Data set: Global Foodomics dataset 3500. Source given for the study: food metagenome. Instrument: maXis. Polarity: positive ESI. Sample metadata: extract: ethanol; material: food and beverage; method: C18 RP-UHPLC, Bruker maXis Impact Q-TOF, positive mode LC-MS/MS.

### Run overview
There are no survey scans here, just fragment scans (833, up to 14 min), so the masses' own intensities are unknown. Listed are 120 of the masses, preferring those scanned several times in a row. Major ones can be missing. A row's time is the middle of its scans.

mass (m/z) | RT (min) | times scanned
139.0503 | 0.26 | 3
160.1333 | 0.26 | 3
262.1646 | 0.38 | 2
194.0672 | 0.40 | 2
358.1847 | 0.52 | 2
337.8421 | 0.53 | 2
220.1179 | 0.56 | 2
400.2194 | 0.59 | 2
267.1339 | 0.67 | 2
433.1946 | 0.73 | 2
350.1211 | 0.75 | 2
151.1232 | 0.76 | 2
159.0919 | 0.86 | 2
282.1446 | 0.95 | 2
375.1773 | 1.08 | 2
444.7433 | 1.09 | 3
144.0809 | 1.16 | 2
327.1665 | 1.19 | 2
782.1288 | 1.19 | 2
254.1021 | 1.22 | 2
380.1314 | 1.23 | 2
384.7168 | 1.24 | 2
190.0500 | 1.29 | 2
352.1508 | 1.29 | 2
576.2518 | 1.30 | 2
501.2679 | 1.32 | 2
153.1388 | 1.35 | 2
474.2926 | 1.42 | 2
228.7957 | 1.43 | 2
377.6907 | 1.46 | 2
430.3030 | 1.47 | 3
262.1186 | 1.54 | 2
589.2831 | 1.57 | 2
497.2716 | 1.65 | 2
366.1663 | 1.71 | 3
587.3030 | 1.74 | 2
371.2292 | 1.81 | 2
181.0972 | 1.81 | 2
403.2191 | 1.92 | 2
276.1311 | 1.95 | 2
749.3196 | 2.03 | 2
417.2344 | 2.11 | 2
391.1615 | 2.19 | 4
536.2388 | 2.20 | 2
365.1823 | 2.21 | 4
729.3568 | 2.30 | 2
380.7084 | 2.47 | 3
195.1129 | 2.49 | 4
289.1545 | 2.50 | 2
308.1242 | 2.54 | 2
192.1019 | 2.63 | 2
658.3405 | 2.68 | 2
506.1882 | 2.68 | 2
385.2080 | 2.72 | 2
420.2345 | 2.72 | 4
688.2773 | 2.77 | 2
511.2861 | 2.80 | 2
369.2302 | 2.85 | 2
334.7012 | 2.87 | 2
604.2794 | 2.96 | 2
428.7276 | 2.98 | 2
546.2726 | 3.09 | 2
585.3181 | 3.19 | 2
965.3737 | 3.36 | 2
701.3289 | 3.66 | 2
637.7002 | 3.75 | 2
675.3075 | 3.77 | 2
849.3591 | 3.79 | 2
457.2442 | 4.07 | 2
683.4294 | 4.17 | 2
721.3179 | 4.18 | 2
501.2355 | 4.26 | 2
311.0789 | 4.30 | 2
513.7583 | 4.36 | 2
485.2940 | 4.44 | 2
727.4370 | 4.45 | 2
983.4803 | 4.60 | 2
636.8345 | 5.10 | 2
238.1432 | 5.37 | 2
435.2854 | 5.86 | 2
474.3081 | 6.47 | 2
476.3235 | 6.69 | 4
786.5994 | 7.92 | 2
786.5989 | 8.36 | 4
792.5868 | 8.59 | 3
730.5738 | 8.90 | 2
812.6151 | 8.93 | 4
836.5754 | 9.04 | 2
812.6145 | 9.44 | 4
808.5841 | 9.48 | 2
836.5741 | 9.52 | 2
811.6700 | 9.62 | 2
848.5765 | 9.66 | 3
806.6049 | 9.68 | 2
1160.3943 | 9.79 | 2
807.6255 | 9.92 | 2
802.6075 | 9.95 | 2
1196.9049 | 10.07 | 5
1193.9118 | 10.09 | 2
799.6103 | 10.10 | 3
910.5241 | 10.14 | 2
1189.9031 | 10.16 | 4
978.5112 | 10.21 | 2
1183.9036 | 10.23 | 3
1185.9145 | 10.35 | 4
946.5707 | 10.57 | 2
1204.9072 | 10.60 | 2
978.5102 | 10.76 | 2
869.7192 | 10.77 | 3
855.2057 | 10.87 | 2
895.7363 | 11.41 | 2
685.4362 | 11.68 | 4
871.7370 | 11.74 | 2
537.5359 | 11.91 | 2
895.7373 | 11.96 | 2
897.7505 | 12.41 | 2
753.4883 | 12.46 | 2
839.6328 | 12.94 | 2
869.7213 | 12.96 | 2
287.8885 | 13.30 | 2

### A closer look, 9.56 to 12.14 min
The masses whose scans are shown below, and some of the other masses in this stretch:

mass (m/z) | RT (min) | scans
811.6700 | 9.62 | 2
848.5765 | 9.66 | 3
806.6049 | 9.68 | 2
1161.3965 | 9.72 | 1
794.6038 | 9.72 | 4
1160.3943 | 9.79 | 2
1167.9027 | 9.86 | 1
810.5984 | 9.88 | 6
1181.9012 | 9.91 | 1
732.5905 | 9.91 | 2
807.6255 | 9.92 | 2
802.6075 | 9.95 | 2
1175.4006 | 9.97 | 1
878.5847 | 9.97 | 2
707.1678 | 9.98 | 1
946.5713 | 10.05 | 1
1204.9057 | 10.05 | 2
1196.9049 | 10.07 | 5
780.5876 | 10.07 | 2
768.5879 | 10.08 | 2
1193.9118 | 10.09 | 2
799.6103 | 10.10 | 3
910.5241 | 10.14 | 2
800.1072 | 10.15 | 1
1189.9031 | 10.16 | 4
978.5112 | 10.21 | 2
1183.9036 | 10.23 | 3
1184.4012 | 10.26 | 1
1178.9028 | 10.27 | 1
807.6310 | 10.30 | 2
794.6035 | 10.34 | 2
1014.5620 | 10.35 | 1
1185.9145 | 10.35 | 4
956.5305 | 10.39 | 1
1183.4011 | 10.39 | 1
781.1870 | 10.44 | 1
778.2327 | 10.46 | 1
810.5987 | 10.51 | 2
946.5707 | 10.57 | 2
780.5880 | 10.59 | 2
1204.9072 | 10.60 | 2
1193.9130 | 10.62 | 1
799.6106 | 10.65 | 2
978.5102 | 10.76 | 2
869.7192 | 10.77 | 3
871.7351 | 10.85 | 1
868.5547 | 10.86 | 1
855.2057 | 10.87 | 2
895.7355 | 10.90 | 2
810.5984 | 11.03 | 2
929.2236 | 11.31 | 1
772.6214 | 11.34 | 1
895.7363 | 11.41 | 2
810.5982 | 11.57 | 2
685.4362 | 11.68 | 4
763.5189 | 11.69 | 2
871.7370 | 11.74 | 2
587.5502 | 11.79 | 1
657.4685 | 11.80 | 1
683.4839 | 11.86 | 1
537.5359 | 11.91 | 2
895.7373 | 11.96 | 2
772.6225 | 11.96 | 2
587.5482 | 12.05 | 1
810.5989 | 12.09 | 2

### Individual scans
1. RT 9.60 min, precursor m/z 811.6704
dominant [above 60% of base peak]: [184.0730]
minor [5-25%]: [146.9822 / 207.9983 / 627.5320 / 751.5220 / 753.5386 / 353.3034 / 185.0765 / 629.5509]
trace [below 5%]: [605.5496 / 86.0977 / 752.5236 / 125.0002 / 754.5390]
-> Likely formula C47H91N2O6P ([M+H]+, ion C47H92N2O6P+). Confidence 0.91. Likely class: Sphingolipids.
Peak assignments:
- 184.0730 C5H15NO4P+

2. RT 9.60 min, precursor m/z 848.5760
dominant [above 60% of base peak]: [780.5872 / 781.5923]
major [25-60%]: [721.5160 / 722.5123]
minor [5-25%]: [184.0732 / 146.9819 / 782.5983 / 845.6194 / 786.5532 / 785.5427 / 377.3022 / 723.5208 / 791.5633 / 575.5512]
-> Best ion formula, uncertain: C46H84NNaO9P+. Another ion of the same compound would help confirm this. Confidence 0.50.
Peak assignments:
- 791.5633 C46H80O8P+
- 377.3022 C22H42NaO3+
- 146.9819 C2H5NaO4P+

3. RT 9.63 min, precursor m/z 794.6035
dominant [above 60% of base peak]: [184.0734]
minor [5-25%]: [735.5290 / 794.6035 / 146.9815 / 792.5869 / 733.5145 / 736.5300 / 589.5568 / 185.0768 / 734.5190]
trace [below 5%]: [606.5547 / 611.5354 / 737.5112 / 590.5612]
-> A weak lead: PC O-38:5, C46H84NO7P, [M+H]+. Another ion of the same compound would help confirm this. Confidence 0.58.
Peak assignments:
- 794.6035 C46H85NO7P+ (precursor)
- 736.5300 C42H75NO7P+ (C4H10 lost)
- 589.5568 C39H73O3+
- 184.0734 C5H15NO4P+

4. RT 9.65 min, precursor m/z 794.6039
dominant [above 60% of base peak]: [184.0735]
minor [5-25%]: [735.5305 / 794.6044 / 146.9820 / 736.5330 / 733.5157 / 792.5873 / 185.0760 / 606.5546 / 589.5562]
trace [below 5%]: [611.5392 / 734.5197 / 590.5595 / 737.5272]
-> A weak lead: PC O-38:5, C46H84NO7P, [M+H]+. Another ion of the same compound would help confirm this. Confidence 0.62.
Peak assignments:
- 794.6044 C46H85NO7P+ (precursor)
- 611.5392 C41H71O3+
- 589.5562 C39H73O3+
- 184.0735 C5H15NO4P+

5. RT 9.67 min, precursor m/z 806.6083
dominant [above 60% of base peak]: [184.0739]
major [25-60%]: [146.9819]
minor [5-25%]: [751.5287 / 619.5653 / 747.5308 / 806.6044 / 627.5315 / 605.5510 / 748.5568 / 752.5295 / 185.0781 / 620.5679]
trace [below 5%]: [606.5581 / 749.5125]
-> Best ion formula, uncertain: C47H85NO7P+.
Peak assignments:
- 806.6044 C47H85NO7P+ (precursor)
- 619.5653 C40H75O4+
- 606.5581 C35H77NO4P+
- 605.5510 C39H73O4+
- 184.0739 C5H15NO4P+

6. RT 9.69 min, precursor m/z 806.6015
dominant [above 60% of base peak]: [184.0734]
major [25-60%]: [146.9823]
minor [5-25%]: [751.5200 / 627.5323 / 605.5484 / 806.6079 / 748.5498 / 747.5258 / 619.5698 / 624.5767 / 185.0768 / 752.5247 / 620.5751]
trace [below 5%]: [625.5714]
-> Best ion formula, uncertain: C47H85NO7P+.

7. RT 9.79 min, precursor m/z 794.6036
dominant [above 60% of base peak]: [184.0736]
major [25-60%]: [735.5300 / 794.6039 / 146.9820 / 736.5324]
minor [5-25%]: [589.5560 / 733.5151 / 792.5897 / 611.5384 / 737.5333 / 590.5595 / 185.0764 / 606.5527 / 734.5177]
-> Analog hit: PC 36:1 | [M+Na]+ | delta -15.9949 | -O. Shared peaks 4, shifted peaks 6. Formula C44H86NO7P, [M+Na]+. The scaffold is a hypothesis.
Peak assignments:
- 794.6039 C44H86NNaO7P+ (precursor)
- 735.5300 C41H77NaO7P+ (C3H9N lost)
- 611.5384 C39H72NaO3+
- 146.9820 C2H5NaO4P+

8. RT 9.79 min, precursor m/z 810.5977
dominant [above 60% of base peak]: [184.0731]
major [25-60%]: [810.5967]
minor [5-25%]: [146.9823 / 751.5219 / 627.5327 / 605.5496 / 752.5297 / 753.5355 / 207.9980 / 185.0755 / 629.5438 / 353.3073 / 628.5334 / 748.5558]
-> Composition C44H86NNaO8P+; not identified further. Confidence 0.95.
Peak assignments:
- 810.5967 C44H86NNaO8P+ (precursor)
- 627.5327 C39H72NaO4+
- 353.3073 C22H41O3+
- 207.9980 C3H8NNaO6P+
- 146.9823 C2H5NaO4P+

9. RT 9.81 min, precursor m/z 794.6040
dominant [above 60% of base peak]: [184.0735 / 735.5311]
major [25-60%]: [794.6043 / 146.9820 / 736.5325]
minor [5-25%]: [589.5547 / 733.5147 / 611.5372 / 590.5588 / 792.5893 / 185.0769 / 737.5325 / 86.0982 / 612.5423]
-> Best ion formula, uncertain: C46H85NO7P+. This spectrum alone may not be enough to confirm it. Confidence 0.51.
Peak assignments:
- 794.6043 C46H85NO7P+ (precursor)
- 735.5311 C43H76O7P+ (C3H9N lost)
- 589.5547 C39H73O3+
- 184.0735 C5H15NO4P+

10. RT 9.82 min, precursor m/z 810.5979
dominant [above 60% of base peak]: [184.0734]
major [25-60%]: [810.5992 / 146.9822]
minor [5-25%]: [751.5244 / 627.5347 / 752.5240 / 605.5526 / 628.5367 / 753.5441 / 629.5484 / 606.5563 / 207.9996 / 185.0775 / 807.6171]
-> Composition C44H86NNaO8P+; not identified further. Confidence 0.95. Likely class: Glycerophospholipids.
Peak assignments:
- 810.5992 C44H86NNaO8P+ (precursor)
- 753.5441 C41H79NaO8P+ (C3H7N lost)
- 752.5240 C40H76NNaO8P+ (C4H10 lost)
- 751.5244 C41H77NaO8P+ (C3H9N lost)
- 629.5484 C39H74NaO4+
- 605.5526 C39H73O4+
- 146.9822 C2H5NaO4P+

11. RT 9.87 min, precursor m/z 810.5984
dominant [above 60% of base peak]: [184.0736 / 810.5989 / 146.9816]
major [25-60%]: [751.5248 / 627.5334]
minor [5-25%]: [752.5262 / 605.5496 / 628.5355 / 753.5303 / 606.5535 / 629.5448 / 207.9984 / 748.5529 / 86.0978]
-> Composition C44H86NNaO8P+; not identified further. Confidence 0.95. Likely class: Glycerophospholipids.
Peak assignments:
- 810.5989 C44H86NNaO8P+ (precursor)
- 751.5248 C41H77NaO8P+ (C3H9N lost)
- 627.5334 C39H72NaO4+
- 207.9984 C3H8NNaO6P+
- 146.9816 C2H5NaO4P+

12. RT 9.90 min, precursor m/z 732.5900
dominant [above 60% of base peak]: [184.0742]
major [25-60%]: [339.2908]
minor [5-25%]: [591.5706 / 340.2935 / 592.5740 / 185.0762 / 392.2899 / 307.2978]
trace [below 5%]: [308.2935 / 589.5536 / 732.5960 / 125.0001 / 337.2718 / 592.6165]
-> Composition C41H83NO7P+; not identified further. Confidence 0.98. Likely class: Glycerophospholipids.
Peak assignments:
- 732.5960 C41H83NO7P+ (precursor)
- 591.5706 C39H75O3+
- 339.2908 C21H39O3+
- 184.0742 C5H15NO4P+

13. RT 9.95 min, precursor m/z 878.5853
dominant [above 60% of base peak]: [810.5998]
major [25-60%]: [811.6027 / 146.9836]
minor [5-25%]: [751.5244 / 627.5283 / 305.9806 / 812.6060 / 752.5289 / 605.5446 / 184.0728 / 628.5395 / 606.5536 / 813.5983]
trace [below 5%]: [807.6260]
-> Best ion formula, uncertain: C47H86NNaO10P+. Another ion of the same compound would help confirm this. Confidence 0.53.
Peak assignments:
- 628.5395 C35H76NNaO4P+
- 146.9836 C4H4O4P+

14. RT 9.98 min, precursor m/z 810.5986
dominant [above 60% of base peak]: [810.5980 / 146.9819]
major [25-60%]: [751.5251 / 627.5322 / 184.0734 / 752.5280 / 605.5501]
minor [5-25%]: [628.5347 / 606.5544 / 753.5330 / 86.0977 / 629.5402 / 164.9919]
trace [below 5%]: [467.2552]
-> Composition C44H86NNaO8P+; not identified further. Confidence 0.95.
Peak assignments:
- 810.5980 C44H86NNaO8P+ (precursor)
- 751.5251 C41H77NaO8P+ (C3H9N lost)
- 627.5322 C39H72NaO4+
- 467.2552 C23H41NaO6P+
- 164.9919 C2H7NaO5P+
- 146.9819 C2H5NaO4P+

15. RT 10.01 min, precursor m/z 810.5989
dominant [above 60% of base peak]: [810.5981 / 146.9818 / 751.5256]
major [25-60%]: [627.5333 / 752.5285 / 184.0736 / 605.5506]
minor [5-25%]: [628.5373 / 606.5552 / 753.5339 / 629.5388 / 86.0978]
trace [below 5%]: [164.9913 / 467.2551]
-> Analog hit: PC 34:1 | [M+Na]+ | delta +28.0313 | +C2H4. (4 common, 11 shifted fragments) Ion C44H86NNaO8P+, neutral C44H86NO8P. Likely change: C2H4 more (chain two carbons longer, or two methyls). The scaffold is a hypothesis.
Peak assignments:
- 810.5981 C44H86NNaO8P+ (precursor)
- 751.5256 C41H77NaO8P+ (C3H9N lost)
- 627.5333 C39H72NaO4+
- 467.2551 C23H41NaO6P+
- 146.9818 C2H5NaO4P+

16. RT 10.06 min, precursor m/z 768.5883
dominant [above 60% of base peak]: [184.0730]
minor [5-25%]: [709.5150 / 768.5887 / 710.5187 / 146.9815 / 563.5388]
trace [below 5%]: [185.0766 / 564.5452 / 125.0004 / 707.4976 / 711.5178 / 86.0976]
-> Best ion formula, uncertain: C44H83NO7P+. Another ion of the same compound would help confirm this. Confidence 0.56.
Peak assignments:
- 768.5887 C44H83NO7P+ (precursor)
- 563.5388 C37H71O3+
- 184.0730 C5H15NO4P+

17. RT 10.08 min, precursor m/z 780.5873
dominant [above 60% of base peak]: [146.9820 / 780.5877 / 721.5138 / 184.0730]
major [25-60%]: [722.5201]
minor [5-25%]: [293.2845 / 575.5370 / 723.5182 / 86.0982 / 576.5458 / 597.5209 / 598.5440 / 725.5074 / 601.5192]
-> Composition C43H84NNaO7P+; not identified further. Confidence 0.92. Likely class: Glycerophospholipids.
Peak assignments:
- 780.5877 C43H84NNaO7P+ (precursor)
- 721.5138 C40H75NaO7P+ (C3H9N lost)
- 597.5209 C38H70NaO3+
- 575.5370 C36H72NaO3+
- 293.2845 C20H37O+
- 146.9820 C2H5NaO4P+

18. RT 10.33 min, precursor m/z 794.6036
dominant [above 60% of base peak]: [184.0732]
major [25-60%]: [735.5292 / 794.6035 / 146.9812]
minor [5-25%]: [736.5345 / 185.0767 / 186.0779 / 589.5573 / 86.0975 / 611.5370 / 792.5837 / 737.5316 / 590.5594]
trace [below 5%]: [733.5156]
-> Best ion formula, uncertain: C46H85NO7P+. This scan alone may not settle the call.

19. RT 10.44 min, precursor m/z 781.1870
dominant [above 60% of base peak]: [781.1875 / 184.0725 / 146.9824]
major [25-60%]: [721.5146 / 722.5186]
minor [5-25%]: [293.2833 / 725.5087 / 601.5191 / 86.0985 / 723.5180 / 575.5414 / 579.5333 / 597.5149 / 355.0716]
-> Likely siloxane background ion. This scan alone may not settle the call. Confidence 0.93.

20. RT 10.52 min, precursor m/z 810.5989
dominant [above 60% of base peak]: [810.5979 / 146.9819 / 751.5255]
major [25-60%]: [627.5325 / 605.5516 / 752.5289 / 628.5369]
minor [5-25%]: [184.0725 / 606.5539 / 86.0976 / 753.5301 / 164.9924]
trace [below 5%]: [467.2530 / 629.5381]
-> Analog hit: PC 34:1 | [M+Na]+ | delta +28.0313 | +C2H4. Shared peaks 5, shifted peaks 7. Ion C44H86NNaO8P+, neutral C44H86NO8P. Likely change: C2H4 more (chain two carbons longer, or two methyls). Treat the relationship as a lead only.
Peak assignments:
- 810.5979 C44H86NNaO8P+ (precursor)
- 751.5255 C41H77NaO8P+ (C3H9N lost)
- 627.5325 C39H72NaO4+
- 467.2530 C23H41NaO6P+
- 146.9819 C2H5NaO4P+
- 86.0976 C5H12N+

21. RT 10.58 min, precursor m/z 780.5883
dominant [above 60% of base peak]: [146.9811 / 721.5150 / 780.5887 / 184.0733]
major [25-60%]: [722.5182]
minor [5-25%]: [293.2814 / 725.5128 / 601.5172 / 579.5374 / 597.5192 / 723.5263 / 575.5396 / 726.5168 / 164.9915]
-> Composition C43H84NNaO7P+; not identified further. Confidence 0.92. Likely class: Glycerophospholipids.
Peak assignments:
- 780.5887 C43H84NNaO7P+ (precursor)
- 721.5150 C40H75NaO7P+ (C3H9N lost)
- 601.5172 C37H70NaO4+
- 579.5374 C37H71O4+
- 293.2814 C18H38NaO+

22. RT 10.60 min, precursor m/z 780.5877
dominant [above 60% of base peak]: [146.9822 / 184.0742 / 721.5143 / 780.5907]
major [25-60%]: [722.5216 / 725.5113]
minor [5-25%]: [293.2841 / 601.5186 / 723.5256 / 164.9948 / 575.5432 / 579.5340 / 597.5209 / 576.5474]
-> Composition C43H84NNaO7P+; not identified further. Confidence 0.92. Likely class: Glycerophospholipids.
Peak assignments:
- 780.5907 C43H84NNaO7P+ (precursor)
- 721.5143 C40H75NaO7P+ (C3H9N lost)
- 597.5209 C38H70NaO3+
- 293.2841 C20H37O+
- 146.9822 C2H5NaO4P+

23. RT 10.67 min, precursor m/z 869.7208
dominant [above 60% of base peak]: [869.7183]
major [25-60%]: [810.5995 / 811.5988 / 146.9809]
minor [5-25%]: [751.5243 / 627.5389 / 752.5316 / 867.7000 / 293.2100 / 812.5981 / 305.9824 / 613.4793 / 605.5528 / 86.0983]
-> Best ion formula, uncertain: C53H98NaO7+. This spectrum alone may not be enough to confirm it.

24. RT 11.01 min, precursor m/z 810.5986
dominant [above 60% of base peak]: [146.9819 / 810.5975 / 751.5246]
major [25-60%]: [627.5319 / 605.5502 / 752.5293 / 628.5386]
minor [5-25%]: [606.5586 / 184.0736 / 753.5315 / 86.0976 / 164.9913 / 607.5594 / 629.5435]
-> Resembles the [M+Na]+ spectrum of PC 34:1 (m/z 782.5670); the precursor differs by +C2H4. (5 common, 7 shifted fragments) Ion C44H86NNaO8P+, neutral C44H86NO8P. Probably C2H4 more (chain two carbons longer, or two methyls); the site is not known. The link is tentative.
Peak assignments:
- 810.5975 C44H86NNaO8P+ (precursor)
- 751.5246 C41H77NaO8P+ (C3H9N lost)
- 627.5319 C39H72NaO4+
- 146.9819 C2H5NaO4P+
- 86.0976 C5H12N+

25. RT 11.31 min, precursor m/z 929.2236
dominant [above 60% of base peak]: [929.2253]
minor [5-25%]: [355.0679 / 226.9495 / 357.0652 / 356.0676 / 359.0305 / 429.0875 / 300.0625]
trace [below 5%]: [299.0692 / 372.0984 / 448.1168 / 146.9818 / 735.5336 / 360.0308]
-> Likely siloxane background ion. Confidence 0.95.

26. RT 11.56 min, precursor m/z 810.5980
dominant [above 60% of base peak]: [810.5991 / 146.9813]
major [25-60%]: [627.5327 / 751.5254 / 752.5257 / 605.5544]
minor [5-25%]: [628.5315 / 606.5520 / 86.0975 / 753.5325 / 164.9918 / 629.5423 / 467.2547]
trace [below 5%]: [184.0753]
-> Composition C44H86NNaO8P+; not identified further. Confidence 0.94.
Peak assignments:
- 810.5991 C44H86NNaO8P+ (precursor)
- 751.5254 C41H77NaO8P+ (C3H9N lost)
- 628.5315 C38H71NNaO4+
- 627.5327 C39H72NaO4+
- 467.2547 C23H41NaO6P+
- 184.0753 C12H10NO+
- 164.9918 C2H7NaO5P+
- 146.9813 C2H5NaO4P+
- 86.0975 C5H12N+

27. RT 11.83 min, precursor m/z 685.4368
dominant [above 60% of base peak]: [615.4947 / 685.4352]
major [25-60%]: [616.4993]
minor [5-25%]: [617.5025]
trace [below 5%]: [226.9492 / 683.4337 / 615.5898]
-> Composition C42H63NaO4P+; not identified further. Another ion of the same compound would help confirm this. Much of the strong signal is not assigned to this ion.

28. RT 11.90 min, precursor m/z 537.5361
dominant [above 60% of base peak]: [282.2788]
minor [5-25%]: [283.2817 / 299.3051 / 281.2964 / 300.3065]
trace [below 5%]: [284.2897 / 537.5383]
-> Tentatively N-[2-(hexadecanoylamino)ethyl]hexadecanamide, CCCCCCCCCCCCCCCC(=O)NCCNC(=O)CCCCCCCCCCCCCCC or a related isomer (C34H68N2O2, [M+H]+). Confidence 0.68. Likely class: Fatty Acyls.
Peak assignments:
- 537.5383 C34H69N2O2+ (precursor)
- 299.3051 C18H39N2O+
- 282.2788 C18H36NO+
- 281.2964 C18H37N2+

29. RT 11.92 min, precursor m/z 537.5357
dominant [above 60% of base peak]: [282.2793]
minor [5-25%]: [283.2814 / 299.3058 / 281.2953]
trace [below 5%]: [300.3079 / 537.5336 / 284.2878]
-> Tentatively N-[2-(hexadecanoylamino)ethyl]hexadecanamide, CCCCCCCCCCCCCCCC(=O)NCCNC(=O)CCCCCCCCCCCCCCC or a related isomer (C34H68N2O2, [M+H]+). Confidence 0.68. Likely class: Fatty Acyls.
Peak assignments:
- 537.5336 C34H69N2O2+ (precursor)
- 299.3058 C18H39N2O+
- 282.2793 C18H36NO+
- 281.2953 C18H37N2+

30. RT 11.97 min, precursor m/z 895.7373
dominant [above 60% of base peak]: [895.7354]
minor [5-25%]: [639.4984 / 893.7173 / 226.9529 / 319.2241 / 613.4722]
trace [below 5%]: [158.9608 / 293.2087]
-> Best ion formula, uncertain: C55H100NaO7+. This scan alone may not settle the call.

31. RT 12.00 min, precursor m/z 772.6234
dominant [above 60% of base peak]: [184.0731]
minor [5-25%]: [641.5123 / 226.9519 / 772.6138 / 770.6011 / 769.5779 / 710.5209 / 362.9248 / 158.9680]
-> [M+H]+ of PC O-36:2, C44H86NO7P (rule-based lipid annotation).
Peak assignments:
- 184.0731 C5H15NO4P+

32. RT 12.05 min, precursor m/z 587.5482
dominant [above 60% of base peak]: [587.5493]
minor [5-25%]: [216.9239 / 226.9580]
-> Best ion formula, uncertain: C36H72N2NaO2+. Another ion of the same compound would help confirm this.

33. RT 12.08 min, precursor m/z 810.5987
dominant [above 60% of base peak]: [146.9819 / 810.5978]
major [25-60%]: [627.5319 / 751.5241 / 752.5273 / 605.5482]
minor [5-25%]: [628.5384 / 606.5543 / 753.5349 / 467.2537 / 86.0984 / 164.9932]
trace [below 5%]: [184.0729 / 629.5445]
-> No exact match. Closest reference: PC 34:1 ([M+Na]+ 782.5670), shifted by +28.0313 (+C2H4). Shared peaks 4, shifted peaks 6. That gives C44H86NO8P ([M+Na]+). Reads as C2H4 more (chain two carbons longer, or two methyls). The scaffold is a hypothesis.
Peak assignments:
- 810.5978 C44H86NNaO8P+ (precursor)
- 751.5241 C41H77NaO8P+ (C3H9N lost)
- 627.5319 C39H72NaO4+
- 605.5482 C37H74NaO4+
- 467.2537 C23H41NaO6P+
- 146.9819 C2H5NaO4P+

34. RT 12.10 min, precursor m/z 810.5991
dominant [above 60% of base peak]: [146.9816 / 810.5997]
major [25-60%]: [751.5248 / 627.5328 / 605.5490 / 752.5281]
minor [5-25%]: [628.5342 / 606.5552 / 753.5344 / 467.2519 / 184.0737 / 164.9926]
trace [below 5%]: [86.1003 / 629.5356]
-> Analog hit: PC 34:1 | [M+Na]+ | delta +28.0313 | +C2H4. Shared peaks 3, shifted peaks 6. So [M+Na]+ of C44H86NO8P. Suggests C2H4 more (chain two carbons longer, or two methyls). The scaffold is a hypothesis.
Peak assignments:
- 810.5997 C44H86NNaO8P+ (precursor)
- 751.5248 C41H77NaO8P+ (C3H9N lost)
- 627.5328 C39H72NaO4+
- 605.5490 C37H74NaO4+
- 146.9816 C2H5NaO4P+

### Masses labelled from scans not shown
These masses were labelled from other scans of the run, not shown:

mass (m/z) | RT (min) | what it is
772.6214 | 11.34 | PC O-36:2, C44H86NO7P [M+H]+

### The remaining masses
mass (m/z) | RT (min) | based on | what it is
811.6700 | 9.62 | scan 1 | probably C47H91N2O6P [M+H]+
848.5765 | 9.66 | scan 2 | tentatively C46H84NNaO9P+
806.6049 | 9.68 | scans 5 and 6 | tentatively C47H85NO7P+
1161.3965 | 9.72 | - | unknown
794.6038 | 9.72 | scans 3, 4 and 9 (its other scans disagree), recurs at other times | tentatively PC O-38:5, C46H84NO7P [M+H]+ (perhaps background, or a peak's tail)
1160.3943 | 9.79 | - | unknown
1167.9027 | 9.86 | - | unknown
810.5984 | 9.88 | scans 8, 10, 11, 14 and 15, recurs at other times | probably C44H86NO8P [M+Na]+ (perhaps background, or a peak's tail)
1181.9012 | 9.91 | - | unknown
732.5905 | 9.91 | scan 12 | C41H83NO7P+
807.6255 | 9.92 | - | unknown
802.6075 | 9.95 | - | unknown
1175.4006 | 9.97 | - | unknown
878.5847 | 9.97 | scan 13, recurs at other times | tentatively C47H86NNaO10P+ (perhaps background, or a peak's tail)
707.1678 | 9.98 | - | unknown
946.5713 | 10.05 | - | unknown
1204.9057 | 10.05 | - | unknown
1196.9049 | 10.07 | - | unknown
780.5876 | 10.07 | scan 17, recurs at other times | C43H84NNaO7P+ (perhaps background, or a peak's tail)
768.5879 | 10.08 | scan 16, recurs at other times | tentatively C44H83NO7P+ (perhaps background, or a peak's tail)
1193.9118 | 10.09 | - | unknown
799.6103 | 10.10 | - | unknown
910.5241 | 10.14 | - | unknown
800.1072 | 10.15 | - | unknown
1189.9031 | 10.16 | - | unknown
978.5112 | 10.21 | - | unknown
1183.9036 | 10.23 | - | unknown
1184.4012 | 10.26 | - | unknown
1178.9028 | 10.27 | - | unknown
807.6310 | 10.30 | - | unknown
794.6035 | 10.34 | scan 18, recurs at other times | tentatively C46H85NO7P+ (perhaps background, or a peak's tail)
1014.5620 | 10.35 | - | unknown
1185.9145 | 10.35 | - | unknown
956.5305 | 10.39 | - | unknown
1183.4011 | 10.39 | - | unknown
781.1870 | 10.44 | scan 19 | probably a siloxane background ion
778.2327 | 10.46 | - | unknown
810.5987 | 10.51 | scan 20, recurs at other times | probably C44H86NO8P [M+Na]+ (perhaps background, or a peak's tail)
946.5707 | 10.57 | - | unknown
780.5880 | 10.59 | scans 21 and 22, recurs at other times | C43H84NNaO7P+ (perhaps background, or a peak's tail)
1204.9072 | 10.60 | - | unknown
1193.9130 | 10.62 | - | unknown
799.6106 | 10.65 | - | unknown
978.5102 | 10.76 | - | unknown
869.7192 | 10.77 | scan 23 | tentatively C53H98NaO7+
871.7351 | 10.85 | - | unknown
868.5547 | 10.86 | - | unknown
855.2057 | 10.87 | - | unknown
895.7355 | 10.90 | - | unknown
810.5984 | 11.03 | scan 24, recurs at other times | probably C44H86NO8P [M+Na]+ (perhaps background, or a peak's tail)
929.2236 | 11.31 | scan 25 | probably a siloxane background ion
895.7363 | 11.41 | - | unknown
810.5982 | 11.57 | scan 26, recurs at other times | C44H86NNaO8P+ (perhaps background, or a peak's tail)
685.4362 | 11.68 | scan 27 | probably C42H63NaO4P+ (the spectrum may be mixed)
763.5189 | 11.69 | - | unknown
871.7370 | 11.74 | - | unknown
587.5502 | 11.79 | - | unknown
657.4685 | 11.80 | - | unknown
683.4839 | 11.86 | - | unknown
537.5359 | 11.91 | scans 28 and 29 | tentatively N-[2-(hexadecanoylamino)ethyl]hexadecanamide or an isomer, C34H68N2O2 [M+H]+, usually a lab contaminant
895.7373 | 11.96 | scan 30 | tentatively C55H100NaO7+
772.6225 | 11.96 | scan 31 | PC O-36:2, C44H86NO7P [M+H]+
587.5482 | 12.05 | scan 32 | tentatively C36H72N2NaO2+
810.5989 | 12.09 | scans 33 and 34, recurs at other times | probably C44H86NO8P [M+Na]+ (perhaps background, or a peak's tail)